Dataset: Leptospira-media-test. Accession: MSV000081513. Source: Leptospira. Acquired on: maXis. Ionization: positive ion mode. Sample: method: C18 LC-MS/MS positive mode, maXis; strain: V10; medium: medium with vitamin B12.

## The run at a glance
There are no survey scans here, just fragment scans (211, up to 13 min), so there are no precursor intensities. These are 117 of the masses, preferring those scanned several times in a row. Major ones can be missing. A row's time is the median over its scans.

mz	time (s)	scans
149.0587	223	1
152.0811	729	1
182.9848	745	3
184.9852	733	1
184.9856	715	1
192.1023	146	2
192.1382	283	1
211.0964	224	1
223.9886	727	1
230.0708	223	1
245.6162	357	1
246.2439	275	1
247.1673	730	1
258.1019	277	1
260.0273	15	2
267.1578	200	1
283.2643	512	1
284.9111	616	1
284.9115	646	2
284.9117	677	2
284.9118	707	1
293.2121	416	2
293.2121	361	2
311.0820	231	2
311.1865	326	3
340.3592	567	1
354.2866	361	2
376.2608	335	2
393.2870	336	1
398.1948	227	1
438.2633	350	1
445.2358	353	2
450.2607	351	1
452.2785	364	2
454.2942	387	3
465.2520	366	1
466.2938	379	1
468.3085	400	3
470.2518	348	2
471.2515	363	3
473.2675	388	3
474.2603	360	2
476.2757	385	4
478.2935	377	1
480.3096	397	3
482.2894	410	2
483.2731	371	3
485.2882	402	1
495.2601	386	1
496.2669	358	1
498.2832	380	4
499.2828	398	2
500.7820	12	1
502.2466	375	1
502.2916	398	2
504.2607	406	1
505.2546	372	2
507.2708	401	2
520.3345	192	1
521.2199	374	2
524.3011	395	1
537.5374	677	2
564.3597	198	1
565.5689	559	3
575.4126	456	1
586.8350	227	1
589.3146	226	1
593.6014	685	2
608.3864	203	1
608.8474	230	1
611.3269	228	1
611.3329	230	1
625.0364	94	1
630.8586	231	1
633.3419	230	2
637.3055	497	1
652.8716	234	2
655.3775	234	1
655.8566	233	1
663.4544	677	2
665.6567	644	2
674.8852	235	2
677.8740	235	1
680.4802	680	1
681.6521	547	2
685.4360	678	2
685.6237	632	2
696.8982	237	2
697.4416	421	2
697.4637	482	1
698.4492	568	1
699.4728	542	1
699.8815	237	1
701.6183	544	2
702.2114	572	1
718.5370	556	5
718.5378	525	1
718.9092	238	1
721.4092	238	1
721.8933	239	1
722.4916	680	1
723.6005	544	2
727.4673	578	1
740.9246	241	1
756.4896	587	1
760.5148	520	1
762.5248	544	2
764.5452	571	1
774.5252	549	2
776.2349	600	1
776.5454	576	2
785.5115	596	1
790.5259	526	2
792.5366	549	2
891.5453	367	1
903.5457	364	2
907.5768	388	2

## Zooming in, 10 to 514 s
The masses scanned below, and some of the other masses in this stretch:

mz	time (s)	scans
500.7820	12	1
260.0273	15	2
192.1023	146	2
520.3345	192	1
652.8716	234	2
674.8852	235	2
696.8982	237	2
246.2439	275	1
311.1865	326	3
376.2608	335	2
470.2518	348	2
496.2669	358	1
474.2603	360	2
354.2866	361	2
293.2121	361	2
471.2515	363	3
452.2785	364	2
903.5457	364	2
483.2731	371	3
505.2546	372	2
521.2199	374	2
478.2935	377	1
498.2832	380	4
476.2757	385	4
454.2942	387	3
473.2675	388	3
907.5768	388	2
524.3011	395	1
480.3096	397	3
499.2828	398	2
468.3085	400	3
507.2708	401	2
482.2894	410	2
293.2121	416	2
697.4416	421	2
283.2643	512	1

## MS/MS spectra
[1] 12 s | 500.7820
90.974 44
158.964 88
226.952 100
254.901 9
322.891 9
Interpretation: Reads as inorganic or metal-containing ion. Confidence 0.65.

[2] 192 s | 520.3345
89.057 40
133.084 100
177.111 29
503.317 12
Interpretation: Composition C22H50NO12+; not identified further. This scan alone may not settle the call. Some main peaks are unassigned, so the spectrum may be mixed.

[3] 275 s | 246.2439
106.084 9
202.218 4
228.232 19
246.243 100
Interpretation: Composition C14H32NO2+; not identified further. Confidence 1.00.
Assigned peaks:
  m/z 246.243 precursor
  m/z 228.232 C14H30NO+ (H2O lost)
  m/z 202.218 C12H28NO+ (C2H4O lost)

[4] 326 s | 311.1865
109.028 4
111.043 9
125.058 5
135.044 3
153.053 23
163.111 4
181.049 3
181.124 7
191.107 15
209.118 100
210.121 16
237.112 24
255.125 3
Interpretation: Ion formula probably C17H27O5+. This scan alone may not settle the call. Confidence 0.71.
Assigned peaks:
  m/z 237.112 C13H17O4+ (C4H10O lost)
  m/z 209.118 C12H17O3+
  m/z 191.107 C12H15O2+
  m/z 109.028 C6H5O2+

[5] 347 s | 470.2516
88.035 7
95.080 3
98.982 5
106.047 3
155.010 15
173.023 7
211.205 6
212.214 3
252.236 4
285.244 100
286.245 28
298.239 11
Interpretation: Composition C20H41NO9P+; not identified further. Confidence 0.99.
Assigned peaks:
  m/z 285.244 C17H33O3+
  m/z 211.205 C14H27O+
  m/z 155.010 C3H8O5P+

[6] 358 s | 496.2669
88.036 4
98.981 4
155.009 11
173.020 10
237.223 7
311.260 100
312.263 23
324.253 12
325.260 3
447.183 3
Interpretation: Tentatively the lipid LPS 16:1 (C22H42NO9P, [M+H]+). Confidence 0.65.
Assigned peaks:
  m/z 324.253 C19H34NO3+
  m/z 311.260 C19H35O3+
  m/z 173.020 C3H10O6P+
  m/z 155.009 C3H8O5P+

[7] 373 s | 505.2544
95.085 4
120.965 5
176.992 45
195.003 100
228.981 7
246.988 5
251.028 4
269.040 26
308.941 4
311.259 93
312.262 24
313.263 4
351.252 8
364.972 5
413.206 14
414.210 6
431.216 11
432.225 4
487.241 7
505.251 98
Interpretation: Lipid LPG 16:1 (C22H43O9P, [M+Na]+); chains and positions are not fixed. Confidence 0.95.
Assigned peaks:
  m/z 505.251 precursor
  m/z 487.241 C22H41NaO8P+ (H2O lost)
  m/z 311.259 C19H35O3+
  m/z 251.028 C6H13NaO7P+
  m/z 195.003 C3H9NaO6P+
  m/z 176.992 C3H7NaO5P+

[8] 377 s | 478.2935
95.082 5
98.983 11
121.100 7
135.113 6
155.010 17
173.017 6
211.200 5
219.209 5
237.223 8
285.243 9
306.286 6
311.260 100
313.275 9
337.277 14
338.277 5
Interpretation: Ion C23H45NO7P+, likely [M+H]+ of C23H44NO7P; structure open. Confidence 0.94.
Assigned peaks:
  m/z 313.275 C19H37O3+
  m/z 311.260 C22H33N+•
  m/z 285.243 C17H33O3+
  m/z 219.209 C16H27+
  m/z 155.010 C3H8O5P+
  m/z 98.983 H4O4P+

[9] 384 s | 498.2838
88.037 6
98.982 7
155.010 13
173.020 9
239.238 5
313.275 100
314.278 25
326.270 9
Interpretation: Composition C22H45NO9P+; not identified further. Confidence 1.00.
Assigned peaks:
  m/z 326.270 C19H36NO3+
  m/z 313.275 C19H37O3+
  m/z 173.020 C3H10O6P+
  m/z 155.010 C3H8O5P+

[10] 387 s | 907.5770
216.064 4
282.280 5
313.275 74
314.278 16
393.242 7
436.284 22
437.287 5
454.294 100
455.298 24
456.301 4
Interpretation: Composition C42H89N2O14P2+; not identified further. Confidence 1.00. Likely class: Glycerophospholipids.
Assigned peaks:
  m/z 282.280 C18H36NO+
  m/z 216.064 C5H15NO6P+

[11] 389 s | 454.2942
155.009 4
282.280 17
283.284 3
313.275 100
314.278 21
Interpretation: LPE 16:0, C21H44NO7P, [M+H]+; lysophosphatidylethanolamine by its class-specific fragments.
Assigned peaks:
  m/z 313.275 C19H37O3+
  m/z 282.280 C18H36NO+
  m/z 155.009 C3H8O5P+

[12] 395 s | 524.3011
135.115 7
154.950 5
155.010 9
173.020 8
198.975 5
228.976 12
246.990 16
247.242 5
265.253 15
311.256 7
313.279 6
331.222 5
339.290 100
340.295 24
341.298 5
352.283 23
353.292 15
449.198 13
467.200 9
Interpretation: Tentatively the lipid LPS 18:1 (C24H46NO9P, [M+H]+). Confidence 0.63.
Assigned peaks:
  m/z 352.283 C21H38NO3+
  m/z 339.290 C21H39O3+
  m/z 311.256 C19H35O3+
  m/z 265.253 C18H33O+
  m/z 247.242 C18H31+
  m/z 173.020 C3H10O6P+
  m/z 155.010 C3H8O5P+

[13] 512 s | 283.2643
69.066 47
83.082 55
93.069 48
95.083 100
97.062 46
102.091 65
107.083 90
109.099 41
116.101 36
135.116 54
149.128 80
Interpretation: Ion formula probably C18H35O2+. Some main peaks are unassigned, so the spectrum may be mixed.

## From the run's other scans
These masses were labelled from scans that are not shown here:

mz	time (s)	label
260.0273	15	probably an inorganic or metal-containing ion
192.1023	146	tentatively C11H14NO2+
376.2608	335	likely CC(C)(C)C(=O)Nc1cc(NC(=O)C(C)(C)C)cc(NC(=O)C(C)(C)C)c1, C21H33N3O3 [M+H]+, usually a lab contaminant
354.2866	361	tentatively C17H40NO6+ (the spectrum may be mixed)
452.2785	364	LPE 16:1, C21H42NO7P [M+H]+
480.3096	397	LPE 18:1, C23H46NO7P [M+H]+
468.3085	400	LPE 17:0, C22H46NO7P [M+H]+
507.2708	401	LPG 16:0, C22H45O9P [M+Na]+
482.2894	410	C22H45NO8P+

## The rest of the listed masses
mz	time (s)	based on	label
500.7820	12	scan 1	probably an inorganic or metal-containing ion
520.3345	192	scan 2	probably C22H50NO12+ (the spectrum may be mixed)
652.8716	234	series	likely a PEG-type polymer or detergent, in a series 44.026 Da apart in neutral mass
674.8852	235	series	likely a PEG-type polymer or detergent, in a series 44.026 Da apart in neutral mass
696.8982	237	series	likely a PEG-type polymer or detergent, in a series 44.026 Da apart in neutral mass
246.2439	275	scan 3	C14H32NO2+
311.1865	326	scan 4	tentatively C17H27O5+
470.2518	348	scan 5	C20H41NO9P+
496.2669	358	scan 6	tentatively LPS 16:1, C22H42NO9P [M+H]+
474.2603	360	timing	probably [M+Na]+ of the molecule that gives 452.2785 (LPE 16:1)
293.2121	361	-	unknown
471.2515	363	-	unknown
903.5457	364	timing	probably [2M+H]+ of the molecule that gives 452.2785 (LPE 16:1)
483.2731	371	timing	probably [M+H]+ of the molecule that gives 505.2546 (LPG 16:1)
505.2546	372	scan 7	LPG 16:1, C22H43O9P [M+Na]+
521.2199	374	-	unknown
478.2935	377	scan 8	probably C23H44NO7P [M+H]+
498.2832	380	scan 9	C22H45NO9P+
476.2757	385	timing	probably [M+Na]+ of the molecule that gives 454.2942 (LPE 16:0)
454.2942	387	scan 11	LPE 16:0, C21H44NO7P [M+H]+
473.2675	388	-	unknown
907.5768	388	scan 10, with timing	probably [2M+H]+ of the molecule that gives 454.2942 (LPE 16:0)
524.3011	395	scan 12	tentatively LPS 18:1, C24H46NO9P [M+H]+
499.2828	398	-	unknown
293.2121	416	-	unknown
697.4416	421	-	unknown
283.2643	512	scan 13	tentatively C18H35O2+ (the spectrum may be mixed)

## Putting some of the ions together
- At 364 s, 3 masses probably come from one molecule, LPE 16:1 (C21H42NO7P): 452.2785 [M+H]+, 474.2603 [M+Na]+ and 903.5457 [2M+H]+.
- At 372 s, 2 masses probably come from one molecule, LPG 16:1 (C22H43O9P): 505.2546 [M+Na]+ and 483.2731 [M+H]+.
- At 387 s, 3 masses probably come from one molecule, LPE 16:0 (C21H44NO7P): 454.2942 [M+H]+, 476.2757 [M+Na]+ and 907.5768 [2M+H]+.